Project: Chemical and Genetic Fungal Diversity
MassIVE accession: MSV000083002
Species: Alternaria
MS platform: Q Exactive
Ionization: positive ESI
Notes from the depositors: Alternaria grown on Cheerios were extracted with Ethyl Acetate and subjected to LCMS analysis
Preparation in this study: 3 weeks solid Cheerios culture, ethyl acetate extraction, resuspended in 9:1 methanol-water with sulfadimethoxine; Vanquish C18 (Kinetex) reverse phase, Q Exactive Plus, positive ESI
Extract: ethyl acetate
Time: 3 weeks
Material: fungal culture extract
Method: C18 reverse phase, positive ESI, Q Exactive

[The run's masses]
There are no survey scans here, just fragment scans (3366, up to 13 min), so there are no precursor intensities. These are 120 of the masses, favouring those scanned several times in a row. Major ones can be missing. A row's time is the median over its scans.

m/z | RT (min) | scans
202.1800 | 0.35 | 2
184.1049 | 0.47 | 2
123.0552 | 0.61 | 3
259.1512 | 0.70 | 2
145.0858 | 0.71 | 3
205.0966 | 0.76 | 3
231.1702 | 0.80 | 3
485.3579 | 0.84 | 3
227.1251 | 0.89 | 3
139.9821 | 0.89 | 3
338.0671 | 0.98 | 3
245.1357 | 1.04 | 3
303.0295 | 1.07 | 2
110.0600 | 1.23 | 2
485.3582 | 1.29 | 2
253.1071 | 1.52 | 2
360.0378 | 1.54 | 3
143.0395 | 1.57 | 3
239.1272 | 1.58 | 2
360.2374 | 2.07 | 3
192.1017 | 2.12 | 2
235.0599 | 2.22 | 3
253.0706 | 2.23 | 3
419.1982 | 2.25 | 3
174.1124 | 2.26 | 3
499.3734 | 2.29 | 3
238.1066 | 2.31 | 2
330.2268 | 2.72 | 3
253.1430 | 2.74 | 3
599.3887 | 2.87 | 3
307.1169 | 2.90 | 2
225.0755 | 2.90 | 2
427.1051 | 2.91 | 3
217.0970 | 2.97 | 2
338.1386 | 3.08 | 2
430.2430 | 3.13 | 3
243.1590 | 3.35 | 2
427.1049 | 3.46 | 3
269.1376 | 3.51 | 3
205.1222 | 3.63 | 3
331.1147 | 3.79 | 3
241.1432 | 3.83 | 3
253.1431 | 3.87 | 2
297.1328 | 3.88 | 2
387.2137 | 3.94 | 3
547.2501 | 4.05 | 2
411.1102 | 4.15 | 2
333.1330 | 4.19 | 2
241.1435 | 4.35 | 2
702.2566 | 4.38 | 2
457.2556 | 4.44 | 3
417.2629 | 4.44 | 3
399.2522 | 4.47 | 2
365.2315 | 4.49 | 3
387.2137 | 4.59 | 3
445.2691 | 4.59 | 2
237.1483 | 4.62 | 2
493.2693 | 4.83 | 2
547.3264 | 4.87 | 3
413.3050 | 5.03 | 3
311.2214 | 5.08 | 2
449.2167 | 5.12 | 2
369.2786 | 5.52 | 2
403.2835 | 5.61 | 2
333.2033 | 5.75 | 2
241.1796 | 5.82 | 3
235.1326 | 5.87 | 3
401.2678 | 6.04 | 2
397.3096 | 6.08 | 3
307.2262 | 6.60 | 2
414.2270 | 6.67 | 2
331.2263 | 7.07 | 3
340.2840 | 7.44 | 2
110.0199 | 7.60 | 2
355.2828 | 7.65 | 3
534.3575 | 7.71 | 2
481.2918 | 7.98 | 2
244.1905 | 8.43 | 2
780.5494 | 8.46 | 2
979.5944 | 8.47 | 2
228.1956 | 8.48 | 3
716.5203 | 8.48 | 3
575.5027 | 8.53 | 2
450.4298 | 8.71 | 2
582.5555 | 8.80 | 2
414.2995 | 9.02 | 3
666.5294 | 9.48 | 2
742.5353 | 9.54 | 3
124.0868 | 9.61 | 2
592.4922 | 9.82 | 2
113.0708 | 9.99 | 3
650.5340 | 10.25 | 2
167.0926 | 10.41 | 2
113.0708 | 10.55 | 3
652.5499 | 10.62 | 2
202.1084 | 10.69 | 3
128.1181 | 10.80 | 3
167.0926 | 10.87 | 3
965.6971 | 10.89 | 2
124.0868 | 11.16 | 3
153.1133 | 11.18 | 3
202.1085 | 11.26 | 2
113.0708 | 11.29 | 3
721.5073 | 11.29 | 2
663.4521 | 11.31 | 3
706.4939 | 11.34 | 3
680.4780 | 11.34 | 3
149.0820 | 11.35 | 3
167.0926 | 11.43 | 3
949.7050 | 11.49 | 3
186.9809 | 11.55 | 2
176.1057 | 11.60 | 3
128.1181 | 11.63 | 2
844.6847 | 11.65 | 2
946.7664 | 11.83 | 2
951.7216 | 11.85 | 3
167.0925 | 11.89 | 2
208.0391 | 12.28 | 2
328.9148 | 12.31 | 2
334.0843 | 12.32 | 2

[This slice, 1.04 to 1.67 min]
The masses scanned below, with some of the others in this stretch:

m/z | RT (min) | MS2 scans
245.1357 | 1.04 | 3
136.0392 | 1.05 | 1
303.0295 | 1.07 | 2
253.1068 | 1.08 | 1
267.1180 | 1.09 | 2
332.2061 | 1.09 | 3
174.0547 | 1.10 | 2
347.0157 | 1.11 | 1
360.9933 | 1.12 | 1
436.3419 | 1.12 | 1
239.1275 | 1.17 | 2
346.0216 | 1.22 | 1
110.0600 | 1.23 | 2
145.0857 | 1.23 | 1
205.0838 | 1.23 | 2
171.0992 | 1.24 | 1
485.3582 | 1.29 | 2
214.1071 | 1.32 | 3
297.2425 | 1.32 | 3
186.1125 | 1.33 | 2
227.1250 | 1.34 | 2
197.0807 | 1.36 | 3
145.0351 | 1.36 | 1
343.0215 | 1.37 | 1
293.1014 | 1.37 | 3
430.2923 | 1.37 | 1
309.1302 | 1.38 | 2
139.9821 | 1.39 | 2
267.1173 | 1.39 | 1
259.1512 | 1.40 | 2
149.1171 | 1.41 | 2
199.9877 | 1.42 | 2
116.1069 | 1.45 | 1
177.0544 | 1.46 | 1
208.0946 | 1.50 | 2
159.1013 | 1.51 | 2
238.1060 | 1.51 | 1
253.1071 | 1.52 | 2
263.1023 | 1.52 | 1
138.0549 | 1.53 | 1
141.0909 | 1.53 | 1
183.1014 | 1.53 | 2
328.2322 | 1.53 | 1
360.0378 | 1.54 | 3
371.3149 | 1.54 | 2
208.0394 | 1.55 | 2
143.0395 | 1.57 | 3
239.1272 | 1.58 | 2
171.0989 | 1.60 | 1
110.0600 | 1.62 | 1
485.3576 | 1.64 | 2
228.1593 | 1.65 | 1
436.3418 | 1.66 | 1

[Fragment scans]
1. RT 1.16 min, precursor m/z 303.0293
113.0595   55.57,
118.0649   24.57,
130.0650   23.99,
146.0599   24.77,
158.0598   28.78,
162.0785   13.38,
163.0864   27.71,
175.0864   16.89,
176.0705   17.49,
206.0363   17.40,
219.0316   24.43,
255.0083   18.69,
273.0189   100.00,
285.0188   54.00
Likely formula C12H12Cl2N2O3 ([M+H]+, ion C12H13Cl2N2O3+).
Peak assignments:
113.0595 C6H9O2+ (loss of C6H4Cl2N2O)
118.0649 C8H8N+ (loss of C4H5Cl2NO3)
130.0650 C9H8N+ (loss of C3H5Cl2NO3)
146.0599 C9H8NO+ (loss of C3H5Cl2NO2)
158.0598 C10H8NO+ (loss of C2H5Cl2NO2)
162.0785 C9H10N2O+•
163.0864 C9H11N2O+ (loss of C3H2Cl2O2)
175.0864 C10H11N2O+ (loss of C2H2Cl2O2)
176.0705 C10H10NO2+ (loss of C2H3Cl2NO)
206.0363 C11H9ClNO+ (loss of CH4ClNO2)
219.0316 C11H8ClN2O+
255.0083 C11H9Cl2N2O+ (loss of CH4O2)
273.0189 C11H11Cl2N2O2+ (loss of CH2O)
285.0188 C12H11Cl2N2O2+ (loss of H2O)

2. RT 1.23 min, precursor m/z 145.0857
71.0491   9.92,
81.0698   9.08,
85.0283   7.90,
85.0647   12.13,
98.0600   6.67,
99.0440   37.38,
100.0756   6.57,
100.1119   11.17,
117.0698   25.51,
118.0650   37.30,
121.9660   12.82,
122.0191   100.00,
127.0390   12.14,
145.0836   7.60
Likely formula C7H12O3 ([M+H]+, ion C7H13O3+). Much of the strong signal is not assigned to this ion.

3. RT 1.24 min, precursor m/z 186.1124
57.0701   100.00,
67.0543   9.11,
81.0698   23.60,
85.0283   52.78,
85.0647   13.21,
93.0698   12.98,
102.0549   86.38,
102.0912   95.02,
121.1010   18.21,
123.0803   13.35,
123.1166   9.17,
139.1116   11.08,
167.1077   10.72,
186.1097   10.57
Likely formula C9H15NO3 ([M+H]+, ion C9H16NO3+).
Ranked candidates for C9H15NO3 [M+H]+:
CC(=O)CC(=O)NC(=O)CC(C)C (in silico), p=7%
2-methyl-N-(3-oxobutanoyl)butanamide, CCC(C)C(=O)NC(=O)CC(C)=O, p=6%
N-(3-oxobutanoyl)pentanamide, CCCCC(=O)NC(=O)CC(C)=O, p=4%
something else, p=83%
Peak assignments:
57.0701 C4H9+ (loss of C5H7NO3)
67.0543 C5H7+ (loss of C4H9NO3)
81.0698 C6H9+ (loss of C3H7NO3)
85.0283 C4H5O2+ (loss of C5H11NO)
85.0647 C5H9O+ (loss of C4H7NO2)
93.0698 C7H9+ (loss of C2H7NO3)
102.0549 C4H8NO2+ (loss of C5H8O)
102.0912 C5H12NO+ (loss of C4H4O2)
123.0803 C8H11O+ (loss of CH5NO2)

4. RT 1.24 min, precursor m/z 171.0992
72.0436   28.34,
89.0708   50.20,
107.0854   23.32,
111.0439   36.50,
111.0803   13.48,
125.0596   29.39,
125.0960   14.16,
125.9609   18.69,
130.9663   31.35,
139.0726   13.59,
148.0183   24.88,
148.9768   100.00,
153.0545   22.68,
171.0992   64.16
Precursor loses CH4O to 139.0726. Low-mass fragments fit 125.0596 C7H9O2+, 111.0439 C6H7O2+. No confident formula. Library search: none.

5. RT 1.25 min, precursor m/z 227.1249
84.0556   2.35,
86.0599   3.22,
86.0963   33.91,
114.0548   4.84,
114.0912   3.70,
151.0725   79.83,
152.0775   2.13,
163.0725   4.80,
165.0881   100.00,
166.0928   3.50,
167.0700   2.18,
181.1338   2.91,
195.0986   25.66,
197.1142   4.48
Precursor loses CH4O to 195.0986. Low-mass fragments fit 86.0963 C5H12N+. Commonly read as 86.0963 (leucine or isoleucine immonium), though other structures fit. No confident formula. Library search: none.

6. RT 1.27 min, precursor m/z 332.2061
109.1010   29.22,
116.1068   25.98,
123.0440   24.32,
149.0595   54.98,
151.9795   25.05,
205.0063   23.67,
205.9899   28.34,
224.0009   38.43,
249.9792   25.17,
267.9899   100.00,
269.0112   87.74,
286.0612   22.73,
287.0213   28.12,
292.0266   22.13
Ion formula probably C16H30NO6+. This scan alone may not settle the call. Much of the strong signal is not assigned to this ion.

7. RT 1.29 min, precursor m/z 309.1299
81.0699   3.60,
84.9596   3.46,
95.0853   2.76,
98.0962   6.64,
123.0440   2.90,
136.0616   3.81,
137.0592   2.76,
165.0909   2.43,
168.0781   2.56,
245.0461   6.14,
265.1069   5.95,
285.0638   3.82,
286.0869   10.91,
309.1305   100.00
Ion formula probably C14H22NaO6+. This scan alone may not settle the call.

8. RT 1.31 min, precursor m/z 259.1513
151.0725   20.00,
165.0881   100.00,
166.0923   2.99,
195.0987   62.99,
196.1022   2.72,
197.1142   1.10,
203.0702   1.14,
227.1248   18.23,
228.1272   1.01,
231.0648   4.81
Likely formula C9H18N6O3 ([M+H]+, ion C9H19N6O3+).
Ranked candidates for C9H18N6O3 [M+H]+:
COCNc1nc(NCOC)nc(NCOC)n1, p=45%
COCNc1nc(N)nc(N(COC)COC)n1, p=24%
something else, p=31%
Peak assignments:
165.0881 C6H9N6+
195.0987 C7H11N6O+
227.1248 C8H15N6O2+ (loss of CH4O)

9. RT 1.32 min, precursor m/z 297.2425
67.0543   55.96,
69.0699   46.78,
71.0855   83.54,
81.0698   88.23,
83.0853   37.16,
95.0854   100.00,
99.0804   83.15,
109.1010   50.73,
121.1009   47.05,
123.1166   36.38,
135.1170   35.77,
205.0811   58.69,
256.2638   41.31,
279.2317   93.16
Precursor loses H2O to 279.2317. Low-mass fragments fit 135.1170 C10H15+, 123.1166 C9H15+, 109.1010 C8H13+, 99.0804 C6H11O+, 95.0854 C7H11+, 83.0853 C6H11+, 81.0698 C6H9+, 71.0855 C5H11+, 69.0699 C5H9+, 67.0543 C5H7+. No confident formula. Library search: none.

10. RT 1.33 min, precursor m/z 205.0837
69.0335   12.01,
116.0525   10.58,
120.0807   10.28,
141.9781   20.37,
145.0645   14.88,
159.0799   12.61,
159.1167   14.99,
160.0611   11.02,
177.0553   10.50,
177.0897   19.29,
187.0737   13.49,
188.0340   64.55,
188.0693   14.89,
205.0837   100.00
Precursor loses H2O to 187.0737, CO to 177.0897. Low-mass fragments fit 160.0611 C7H6N5+, 69.0335 C4H5O+. No confident formula. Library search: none.

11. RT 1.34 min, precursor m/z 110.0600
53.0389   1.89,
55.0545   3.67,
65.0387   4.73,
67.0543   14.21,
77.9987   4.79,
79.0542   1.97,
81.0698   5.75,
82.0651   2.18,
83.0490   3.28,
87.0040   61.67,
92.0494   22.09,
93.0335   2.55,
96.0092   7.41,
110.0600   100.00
Likely formula C6H7NO ([M+H]+, ion C6H8NO+).

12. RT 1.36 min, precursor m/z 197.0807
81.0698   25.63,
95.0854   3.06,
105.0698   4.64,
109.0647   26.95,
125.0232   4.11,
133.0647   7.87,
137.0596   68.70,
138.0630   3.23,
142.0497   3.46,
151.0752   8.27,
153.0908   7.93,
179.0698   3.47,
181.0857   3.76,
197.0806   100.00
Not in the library, but it fragments like Terrein (CCCC1CC(=O)C(=O)C1=O) offset by +42.0106 = +C2H2O. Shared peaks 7, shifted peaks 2. Ion C10H13O4+, neutral C10H12O4. The scaffold is a hypothesis.
Peak assignments:
81.0698 C6H9+ (loss of C4H4O4)
109.0647 C7H9O+ (loss of C3H4O3)
133.0647 C9H9O+ (loss of CH2O2 + H2O)
137.0596 C8H9O2+ (loss of C2H4O2)
151.0752 C9H11O2+ (loss of CH2O2)
179.0698 C10H11O3+ (loss of H2O)
197.0806 C10H13O4+ (precursor)

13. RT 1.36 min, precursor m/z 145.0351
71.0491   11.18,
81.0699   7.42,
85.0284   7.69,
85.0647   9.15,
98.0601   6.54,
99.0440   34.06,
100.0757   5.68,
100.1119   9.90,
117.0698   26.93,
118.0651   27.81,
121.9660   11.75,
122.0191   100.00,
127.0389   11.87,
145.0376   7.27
Low-mass fragments fit 99.0440 C5H7O2+, 85.0284 C4H5O2+, 71.0491 C4H7O+. No confident formula. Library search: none.

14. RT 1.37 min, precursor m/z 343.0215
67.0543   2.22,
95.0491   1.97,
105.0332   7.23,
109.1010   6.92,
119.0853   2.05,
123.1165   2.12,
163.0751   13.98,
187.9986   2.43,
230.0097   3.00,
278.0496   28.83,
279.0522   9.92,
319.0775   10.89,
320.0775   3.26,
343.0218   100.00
Ion formula probably C12H14Cl2N2NaO4+. This ion alone may not settle the call.

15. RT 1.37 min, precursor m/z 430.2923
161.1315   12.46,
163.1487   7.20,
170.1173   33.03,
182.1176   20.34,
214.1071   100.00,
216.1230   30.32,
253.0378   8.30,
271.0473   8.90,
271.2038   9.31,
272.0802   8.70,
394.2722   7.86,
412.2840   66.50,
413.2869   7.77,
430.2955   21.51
[M+H]+ of C26H39NO4, probably CCC(C)c1c(O)c(C(=O)C2C3C(C)CC(C)CC3C=CC2C2(C)OC2C)c(O)n1C.
Ranked candidates for C26H39NO4 [M+H]+:
CCC(C)c1c(O)c(C(=O)C2C3C(C)CC(C)CC3C=CC2C2(C)OC2C)c(O)n1C, p=70%
C=C(C(C)O)C1C=CC2CC(C)CC(C)C2C1C(O)=C1C(=O)C(C(C)CC)N(C)C1=O, p=8%
CC1=CC2CC(C)CC(C)C2C(C(=O)C2=C(O)C(C(C)C)N(C)C2=O)C1C1(C)OC1C, p=3%
something else, p=19%
Peak assignments:
161.1315 C12H17+
163.1487 C12H19+
170.1173 C9H16NO2+ (piece *c1c(O)c(C(C)CC)n(C)c1O)
182.1176 C10H16NO2+
214.1071 C10H16NO4+
216.1230 C10H18NO4+
412.2840 C26H38NO3+ (loss of H2O)
430.2955 C26H40NO4+ (precursor)

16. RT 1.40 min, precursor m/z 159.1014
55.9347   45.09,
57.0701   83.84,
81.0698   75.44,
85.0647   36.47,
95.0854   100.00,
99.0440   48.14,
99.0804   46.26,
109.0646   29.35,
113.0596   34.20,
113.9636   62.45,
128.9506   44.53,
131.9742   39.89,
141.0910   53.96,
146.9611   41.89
Formula only (level 4): C8H14O3, [M+H]+.
Peak assignments:
57.0701 C4H9+ (loss of C4H6O3)
81.0698 C6H9+ (loss of C2H6O3)
85.0647 C5H9O+ (loss of C3H6O2)
95.0854 C7H11+ (loss of CH2O2 + H2O)
99.0440 C5H7O2+ (loss of C3H8O)
99.0804 C6H11O+ (loss of C2H4O2)
109.0646 C7H9O+
113.0596 C6H9O2+ (loss of C2H6O)
141.0910 C8H13O2+ (loss of H2O)

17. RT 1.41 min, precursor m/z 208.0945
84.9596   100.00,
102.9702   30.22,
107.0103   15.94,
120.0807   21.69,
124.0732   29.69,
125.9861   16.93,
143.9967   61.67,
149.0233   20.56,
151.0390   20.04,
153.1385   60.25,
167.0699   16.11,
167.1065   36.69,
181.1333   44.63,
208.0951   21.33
Ion formula probably C9H15NNaO3+. This ion alone may not settle the call. Much of the strong signal is not assigned to this ion.

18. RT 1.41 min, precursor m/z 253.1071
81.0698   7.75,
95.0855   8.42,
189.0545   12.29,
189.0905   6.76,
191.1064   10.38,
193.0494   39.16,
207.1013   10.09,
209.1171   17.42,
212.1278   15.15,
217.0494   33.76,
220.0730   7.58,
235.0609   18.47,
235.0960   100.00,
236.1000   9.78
Likely formula C13H16O5 ([M+H]+, ion C13H17O5+).
Peak assignments:
81.0698 C6H9+ (loss of C7H8O5)
95.0855 C7H11+ (loss of C6H6O5)
189.0545 C11H9O3+
189.0905 C12H13O2+ (loss of CH2O2 + H2O)
191.1064 C12H15O2+ (loss of CH2O3)
193.0494 C10H9O4+ (loss of C3H8O)
207.1013 C12H15O3+ (loss of CH2O2)
209.1171 C12H17O3+ (loss of CO2)
235.0960 C13H15O4+ (loss of H2O)

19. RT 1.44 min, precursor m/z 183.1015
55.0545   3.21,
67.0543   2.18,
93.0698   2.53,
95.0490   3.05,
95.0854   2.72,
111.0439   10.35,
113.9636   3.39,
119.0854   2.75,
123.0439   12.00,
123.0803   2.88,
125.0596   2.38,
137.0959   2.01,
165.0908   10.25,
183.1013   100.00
Ion formula C10H15O3+; adduct and structure open.
Peak assignments:
55.0545 C4H7+ (loss of C6H8O3)
67.0543 C5H7+ (loss of C5H8O3)
93.0698 C7H9+ (loss of C3H6O3)
95.0490 C6H7O+ (loss of C4H8O2)
95.0854 C7H11+ (loss of C3H4O3)
111.0439 C6H7O2+ (loss of C4H8O)
119.0854 C9H11+ (loss of CH2O2 + H2O)
123.0439 C7H7O2+ (loss of C3H8O)
123.0803 C8H11O+ (loss of C2H4O2)
125.0596 C7H9O2+ (loss of C3H6O)
137.0959 C9H13O+ (loss of CH2O2)
165.0908 C10H13O2+ (loss of H2O)
183.1013 C10H15O3+ (precursor)

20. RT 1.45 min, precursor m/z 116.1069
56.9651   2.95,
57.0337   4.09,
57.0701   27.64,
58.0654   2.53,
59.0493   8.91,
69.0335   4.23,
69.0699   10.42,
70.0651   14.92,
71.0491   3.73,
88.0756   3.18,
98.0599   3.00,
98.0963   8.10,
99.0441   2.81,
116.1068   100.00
Ion formula C6H14NO+; adduct and structure open.
Peak assignments:
57.0337 C3H5O+ (loss of C3H9N)
57.0701 C4H9+ (loss of C2H5NO)
58.0654 C3H8N+ (loss of C3H6O)
59.0493 C3H7O+ (loss of C3H7N)
69.0699 C5H9+ (loss of CH5NO)
70.0651 C4H8N+ (loss of C2H6O)
71.0491 C4H7O+ (loss of C2H7N)
88.0756 C4H10NO+ (loss of C2H4)
98.0963 C6H12N+ (loss of H2O)
116.1068 C6H14NO+ (precursor)

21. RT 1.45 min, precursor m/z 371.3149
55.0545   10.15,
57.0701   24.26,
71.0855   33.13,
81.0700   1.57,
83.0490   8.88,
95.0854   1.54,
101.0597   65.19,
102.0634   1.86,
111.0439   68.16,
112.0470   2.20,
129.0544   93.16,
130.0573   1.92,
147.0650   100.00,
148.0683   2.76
Neutral formula C22H42O4 ([M+H]+); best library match Di(2-ethylhexyl) adipate, SMILES CCCCC(CC)COC(=O)CCCCC(=O)OCC(CC)CCCC.
Peak assignments:
55.0545 C4H7+
57.0701 C4H9+ (piece *CCCC)
71.0855 C5H11+
83.0490 C5H7O+
101.0597 C5H9O2+
111.0439 C6H7O2+
129.0544 C6H9O3+
147.0650 C6H11O4+

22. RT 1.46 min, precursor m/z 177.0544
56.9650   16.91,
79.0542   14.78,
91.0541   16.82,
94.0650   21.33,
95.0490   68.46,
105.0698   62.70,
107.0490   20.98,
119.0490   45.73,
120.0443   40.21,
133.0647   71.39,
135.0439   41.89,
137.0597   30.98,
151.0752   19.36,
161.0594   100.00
Ion formula C10H9O3+; adduct and structure open. Possibly formed in the source.
Peak assignments:
79.0542 C6H7+ (loss of C4H2O3)
91.0541 C7H7+ (loss of C3H2O3)
95.0490 C6H7O+ (loss of C4H2O2)
105.0698 C8H9+ (loss of C2O3)
107.0490 C7H7O+ (loss of C3H2O2)
119.0490 C8H7O+ (loss of C2H2O2)
133.0647 C9H9O+ (loss of CO2)
135.0439 C8H7O2+ (loss of C2H2O)

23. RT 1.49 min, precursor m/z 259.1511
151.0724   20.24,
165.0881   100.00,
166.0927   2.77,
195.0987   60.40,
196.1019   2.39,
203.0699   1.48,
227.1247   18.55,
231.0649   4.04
Likely formula C9H18N6O3 ([M+H]+, ion C9H19N6O3+).
Ranked candidates for C9H18N6O3 [M+H]+:
COCNc1nc(NCOC)nc(NCOC)n1, p=45%
COCNc1nc(N)nc(N(COC)COC)n1, p=24%
something else, p=31%
Peak assignments:
165.0881 C6H9N6+
195.0987 C7H11N6O+
227.1247 C8H15N6O2+ (loss of CH4O)

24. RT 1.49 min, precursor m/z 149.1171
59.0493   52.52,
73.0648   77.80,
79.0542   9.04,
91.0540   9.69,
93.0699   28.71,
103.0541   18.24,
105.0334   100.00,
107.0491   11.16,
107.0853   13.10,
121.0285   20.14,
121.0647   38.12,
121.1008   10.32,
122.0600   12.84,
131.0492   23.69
Likely formula C7H16O3 ([M+H]+, ion C7H17O3+).

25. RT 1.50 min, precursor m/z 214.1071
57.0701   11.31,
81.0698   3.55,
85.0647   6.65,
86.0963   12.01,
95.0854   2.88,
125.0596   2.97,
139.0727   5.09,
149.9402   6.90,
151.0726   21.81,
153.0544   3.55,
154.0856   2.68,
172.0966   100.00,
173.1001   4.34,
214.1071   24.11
Ion formula C10H16NO4+; adduct and structure open.
Peak assignments:
57.0701 C4H9+ (loss of C6H7NO4)
85.0647 C5H9O+ (loss of C5H7NO3)
86.0963 C5H12N+ (loss of C5H4O4)
172.0966 C8H14NO3+ (loss of C2H2O)
214.1071 C10H16NO4+ (precursor)

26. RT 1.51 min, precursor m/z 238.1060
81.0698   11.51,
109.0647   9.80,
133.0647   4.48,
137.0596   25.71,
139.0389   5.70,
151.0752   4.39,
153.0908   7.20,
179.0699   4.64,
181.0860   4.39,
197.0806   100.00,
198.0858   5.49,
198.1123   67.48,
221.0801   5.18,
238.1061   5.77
Ion formula C12H16NO4+; adduct and structure open.
Peak assignments:
81.0698 C6H9+ (loss of C6H7NO4)
109.0647 C7H9O+ (loss of C5H7NO3)
133.0647 C9H9O+ (loss of C3H7NO3)
137.0596 C8H9O2+ (loss of C4H7NO2)
139.0389 C7H7O3+ (loss of C5H9NO)
151.0752 C9H11O2+ (loss of C3H5NO2)
153.0908 C9H13O2+ (loss of C3H3NO2)
179.0699 C10H11O3+ (loss of C2H5NO)
181.0860 C10H13O3+ (loss of C2H3NO)
197.0806 C10H13O4+ (loss of C2H3N)
221.0801 C12H13O4+ (loss of NH3)
238.1061 C12H16NO4+ (precursor)

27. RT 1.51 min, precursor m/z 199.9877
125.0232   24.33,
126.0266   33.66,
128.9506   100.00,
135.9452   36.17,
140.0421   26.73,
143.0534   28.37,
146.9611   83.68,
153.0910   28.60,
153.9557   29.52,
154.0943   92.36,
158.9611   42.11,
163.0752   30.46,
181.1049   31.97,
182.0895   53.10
Probably not a sample metabolite as such: iron adduct ion, FeC5H8N2O3+. This scan alone may not settle the call.

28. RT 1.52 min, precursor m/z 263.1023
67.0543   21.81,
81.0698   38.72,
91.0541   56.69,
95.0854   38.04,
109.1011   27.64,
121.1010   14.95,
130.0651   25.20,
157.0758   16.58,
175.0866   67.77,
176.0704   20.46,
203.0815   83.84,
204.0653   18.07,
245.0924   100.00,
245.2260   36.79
Likely formula C13H14N2O4 ([M+H]+, ion C13H15N2O4+).
Ranked candidates for C13H14N2O4 [M+H]+:
O=C(O)CC1NC(=O)C(Cc2ccccc2)NC1=O, p=46%
something else, p=54%
Peak assignments:
67.0543 C5H7+ (loss of C8H8N2O4)
81.0698 C6H9+ (loss of C7H6N2O4)
91.0541 C7H7+ (loss of C6H8N2O4)
95.0854 C7H11+ (loss of C6H4N2O4)
130.0651 C9H8N+ (loss of C4H7NO4)
157.0758 C10H9N2+ (loss of C3H6O4)
175.0866 C10H11N2O+ (loss of C3H4O3)
176.0704 C10H10NO2+ (loss of C3H5NO2)
203.0815 C11H11N2O2+ (loss of C2H4O2)
204.0653 C11H10NO3+ (loss of C2H5NO)
245.0924 C13H13N2O3+ (loss of H2O)

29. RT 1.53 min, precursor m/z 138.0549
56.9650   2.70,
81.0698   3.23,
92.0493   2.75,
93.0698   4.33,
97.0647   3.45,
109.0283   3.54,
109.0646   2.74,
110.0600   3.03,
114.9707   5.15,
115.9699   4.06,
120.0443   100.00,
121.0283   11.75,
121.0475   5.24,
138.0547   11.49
Ion formula C7H8NO2+; adduct and structure open.
Peak assignments:
120.0443 C7H6NO+ (loss of H2O)
121.0283 C7H5O2+ (loss of NH3)
138.0547 C7H8NO2+ (precursor)

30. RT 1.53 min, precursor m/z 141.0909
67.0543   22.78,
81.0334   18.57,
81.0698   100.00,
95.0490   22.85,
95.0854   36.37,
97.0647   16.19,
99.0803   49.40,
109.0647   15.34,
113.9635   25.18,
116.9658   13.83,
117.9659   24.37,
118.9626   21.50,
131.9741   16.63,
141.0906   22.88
Appears at about the same time as scan 16, and together they fit one molecule, C8H14O3, as [M+H]+ there and [M+H-H2O]+ here. So this ion is probably C8H13O2+.
Peak assignments:
67.0543 C5H7+ (loss of C3H6O2)
81.0334 C5H5O+ (loss of C3H8O)
81.0698 C6H9+ (loss of C2H4O2)
95.0490 C6H7O+ (loss of C2H6O)
95.0854 C7H11+ (loss of CH2O2)
97.0647 C6H9O+ (loss of C2H4O)
99.0803 C6H11O+ (loss of C2H2O)
109.0647 C7H9O+ (loss of CH4O)
141.0906 C8H13O2+ (precursor)

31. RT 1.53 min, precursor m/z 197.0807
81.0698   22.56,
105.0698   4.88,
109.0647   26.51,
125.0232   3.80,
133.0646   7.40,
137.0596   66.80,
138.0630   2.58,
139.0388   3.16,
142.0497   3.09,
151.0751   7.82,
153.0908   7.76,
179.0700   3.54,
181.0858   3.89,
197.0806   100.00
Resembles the [M+H]+ spectrum of Terrein (CCCC1CC(=O)C(=O)C1=O, m/z 155.0703); the precursor differs by +C2H2O. (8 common, 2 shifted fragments) That gives C10H12O4 ([M+H]+). Most simply an acetyl group added, position undetermined. The link is tentative.
Peak assignments:
81.0698 C6H9+ (loss of C4H4O4)
109.0647 C7H9O+ (loss of C3H4O3)
133.0646 C9H9O+ (loss of CH2O2 + H2O)
137.0596 C8H9O2+ (loss of C2H4O2)
151.0751 C9H11O2+ (loss of CH2O2)
179.0700 C10H11O3+ (loss of H2O)
197.0806 C10H13O4+ (precursor)

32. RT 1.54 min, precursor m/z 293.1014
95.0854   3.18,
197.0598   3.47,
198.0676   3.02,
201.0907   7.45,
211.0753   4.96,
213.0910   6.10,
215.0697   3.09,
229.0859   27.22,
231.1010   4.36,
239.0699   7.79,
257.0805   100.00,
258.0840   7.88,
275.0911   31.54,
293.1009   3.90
Altenuene, C15H16O6, [M+H]+, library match (level 2). SMILES COc1cc(O)c2c(c1)C1=CC(O)C(O)CC1(C)OC2=O Stereochemistry is not determined.
Peak assignments:
197.0598 C13H9O2+
201.0907 C13H13O2+ (loss of C2H4O4)
211.0753 C14H11O2+
213.0910 C14H13O2+ (loss of CH4O4)
215.0697 C13H11O3+ (loss of C2H6O3)
229.0859 C14H13O3+ (loss of CH2O2 + H2O)
231.1010 C14H15O3+ (loss of CH2O3)
239.0699 C15H11O3+ (loss of 3 H2O)
257.0805 C15H13O4+ (loss of 2 H2O)
275.0911 C15H15O5+ (loss of H2O)
293.1009 C15H17O6+ (precursor)

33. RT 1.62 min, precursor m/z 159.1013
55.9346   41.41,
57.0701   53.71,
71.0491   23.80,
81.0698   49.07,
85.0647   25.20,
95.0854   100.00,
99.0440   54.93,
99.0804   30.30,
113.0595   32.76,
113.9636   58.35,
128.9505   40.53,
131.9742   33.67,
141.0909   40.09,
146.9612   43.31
Precursor loses H2O to 141.0909, C2H6O to 113.0595, C2H4O2 to 99.0804, CH2O2 + H2O to 95.0854. Low-mass fragments fit 141.0909 C8H13O2+, 113.0595 C6H9O2+, 99.0804 C6H11O+, 99.0440 C5H7O2+, 95.0854 C7H11+, 85.0647 C5H9O+, 81.0698 C6H9+, 71.0491 C4H7O+, 57.0701 C4H9+. No confident formula. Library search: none.

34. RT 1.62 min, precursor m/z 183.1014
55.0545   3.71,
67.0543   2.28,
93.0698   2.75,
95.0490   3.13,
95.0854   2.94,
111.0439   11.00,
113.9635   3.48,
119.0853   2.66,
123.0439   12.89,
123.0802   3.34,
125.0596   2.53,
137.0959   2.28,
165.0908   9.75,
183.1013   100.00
Ion formula C10H15O3+; adduct and structure open.
Peak assignments:
55.0545 C4H7+ (loss of C6H8O3)
67.0543 C5H7+ (loss of C5H8O3)
93.0698 C7H9+ (loss of C3H6O3)
95.0490 C6H7O+ (loss of C4H8O2)
95.0854 C7H11+ (loss of C3H4O3)
111.0439 C6H7O2+ (loss of C4H8O)
119.0853 C9H11+ (loss of CH2O2 + H2O)
123.0439 C7H7O2+ (loss of C3H8O)
123.0802 C8H11O+ (loss of C2H4O2)
125.0596 C7H9O2+ (loss of C3H6O)
137.0959 C9H13O+ (loss of CH2O2)
165.0908 C10H13O2+ (loss of H2O)
183.1013 C10H15O3+ (precursor)

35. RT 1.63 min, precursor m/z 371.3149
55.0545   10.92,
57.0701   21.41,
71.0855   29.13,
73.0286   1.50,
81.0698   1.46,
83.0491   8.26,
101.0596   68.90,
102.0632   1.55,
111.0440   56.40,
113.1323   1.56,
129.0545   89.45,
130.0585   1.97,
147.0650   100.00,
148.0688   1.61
Level 2: Di(2-ethylhexyl) adipate | C22H42O4 | [M+H]+ | CCCCC(CC)COC(=O)CCCCC(=O)OCC(CC)CCCC.
Peak assignments:
55.0545 C4H7+
57.0701 C4H9+ (piece *CCCC)
71.0855 C5H11+
83.0491 C5H7O+
101.0596 C5H9O2+
111.0440 C6H7O2+
129.0545 C6H9O3+
147.0650 C6H11O4+

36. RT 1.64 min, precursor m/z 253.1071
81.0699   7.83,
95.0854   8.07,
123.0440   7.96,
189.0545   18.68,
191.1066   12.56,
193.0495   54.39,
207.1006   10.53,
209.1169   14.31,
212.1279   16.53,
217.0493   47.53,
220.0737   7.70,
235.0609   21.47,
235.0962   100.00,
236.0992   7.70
Likely formula C13H16O5 ([M+H]+, ion C13H17O5+).
Peak assignments:
81.0699 C6H9+ (loss of C7H8O5)
95.0854 C7H11+ (loss of C6H6O5)
123.0440 C7H7O2+ (loss of C6H10O3)
189.0545 C11H9O3+
191.1066 C12H15O2+ (loss of CH2O3)
193.0495 C10H9O4+ (loss of C3H8O)
207.1006 C12H15O3+ (loss of CH2O2)
209.1169 C12H17O3+ (loss of CO2)
235.0962 C13H15O4+ (loss of H2O)

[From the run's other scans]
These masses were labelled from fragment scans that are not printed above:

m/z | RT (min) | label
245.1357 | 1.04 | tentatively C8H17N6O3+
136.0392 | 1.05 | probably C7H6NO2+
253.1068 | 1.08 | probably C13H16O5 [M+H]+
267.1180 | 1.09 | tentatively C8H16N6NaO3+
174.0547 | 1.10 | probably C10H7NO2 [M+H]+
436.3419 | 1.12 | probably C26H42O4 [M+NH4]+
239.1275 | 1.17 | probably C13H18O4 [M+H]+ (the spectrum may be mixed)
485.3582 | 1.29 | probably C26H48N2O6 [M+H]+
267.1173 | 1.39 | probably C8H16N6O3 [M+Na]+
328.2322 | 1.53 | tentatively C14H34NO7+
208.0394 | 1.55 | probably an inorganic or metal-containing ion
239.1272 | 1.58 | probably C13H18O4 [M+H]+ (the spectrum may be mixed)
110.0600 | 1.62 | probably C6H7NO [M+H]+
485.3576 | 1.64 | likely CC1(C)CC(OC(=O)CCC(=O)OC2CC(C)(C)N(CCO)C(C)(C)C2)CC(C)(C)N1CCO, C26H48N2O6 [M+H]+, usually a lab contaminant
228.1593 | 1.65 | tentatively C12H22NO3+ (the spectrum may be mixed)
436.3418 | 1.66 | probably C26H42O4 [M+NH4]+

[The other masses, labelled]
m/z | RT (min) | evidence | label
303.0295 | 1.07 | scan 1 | probably C12H12Cl2N2O3 [M+H]+
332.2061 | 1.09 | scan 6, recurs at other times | tentatively C16H30NO6+ (the spectrum may be mixed) (perhaps background, or a peak's tail)
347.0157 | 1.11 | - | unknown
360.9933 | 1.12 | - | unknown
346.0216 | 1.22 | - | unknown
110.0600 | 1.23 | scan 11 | probably C6H7NO [M+H]+
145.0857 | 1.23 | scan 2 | probably C7H12O3 [M+H]+ (the spectrum may be mixed)
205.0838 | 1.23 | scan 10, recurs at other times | unknown (perhaps background, or a peak's tail)
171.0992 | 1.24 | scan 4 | unknown
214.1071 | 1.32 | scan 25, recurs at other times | C10H16NO4+ (perhaps background, or a peak's tail)
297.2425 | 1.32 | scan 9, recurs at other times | unknown (perhaps background, or a peak's tail)
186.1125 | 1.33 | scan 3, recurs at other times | probably C9H15NO3 [M+H]+ (perhaps background, or a peak's tail)
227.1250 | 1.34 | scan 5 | unknown
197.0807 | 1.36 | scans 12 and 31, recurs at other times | probably C10H12O4 [M+H]+ (perhaps background, or a peak's tail)
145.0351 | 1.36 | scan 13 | unknown
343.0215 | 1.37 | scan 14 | tentatively C12H14Cl2N2NaO4+
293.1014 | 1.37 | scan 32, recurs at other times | putatively Altenuene, C15H16O6 [M+H]+ (perhaps background, or a peak's tail)
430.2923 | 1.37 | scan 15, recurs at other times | likely CCC(C)c1c(O)c(C(=O)C2C3C(C)CC(C)CC3C=CC2C2(C)OC2C)c(O)n1C, C26H39NO4 [M+H]+ (perhaps background, or a peak's tail)
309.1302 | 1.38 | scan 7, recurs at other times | tentatively C14H22NaO6+ (perhaps background, or a peak's tail)
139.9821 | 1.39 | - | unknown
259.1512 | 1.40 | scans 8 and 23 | probably C9H18N6O3 [M+H]+
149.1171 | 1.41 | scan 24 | probably C7H16O3 [M+H]+
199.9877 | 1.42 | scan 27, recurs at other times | probably an iron adduct ion (perhaps background, or a peak's tail)
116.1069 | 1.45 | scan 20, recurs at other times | C6H14NO+ (perhaps background, or a peak's tail)
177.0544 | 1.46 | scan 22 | C10H9O3+
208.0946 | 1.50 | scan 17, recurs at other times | tentatively C9H15NNaO3+ (the spectrum may be mixed) (perhaps background, or a peak's tail)
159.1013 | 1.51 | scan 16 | probably C8H14O3 [M+H]+
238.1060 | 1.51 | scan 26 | C12H16NO4+
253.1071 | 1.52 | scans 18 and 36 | probably C13H16O5 [M+H]+
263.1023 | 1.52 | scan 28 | probably C13H14N2O4 [M+H]+
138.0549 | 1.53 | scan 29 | C7H8NO2+
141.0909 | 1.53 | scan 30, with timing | probably [M+H-H2O]+ of the molecule that gives 159.1013 (C8H14O3)
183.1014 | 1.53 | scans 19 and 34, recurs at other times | C10H15O3+ (perhaps background, or a peak's tail)
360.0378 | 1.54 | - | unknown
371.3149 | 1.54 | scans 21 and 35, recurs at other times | putatively Di(2-ethylhexyl) adipate, C22H42O4 [M+H]+, usually a lab contaminant (perhaps background, or a peak's tail)
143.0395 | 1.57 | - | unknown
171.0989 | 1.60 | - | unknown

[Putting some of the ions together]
- At 1.51 min, 2 masses probably come from one molecule, C8H14O3: 159.1013 [M+H]+ and 141.0909 [M+H-H2O]+.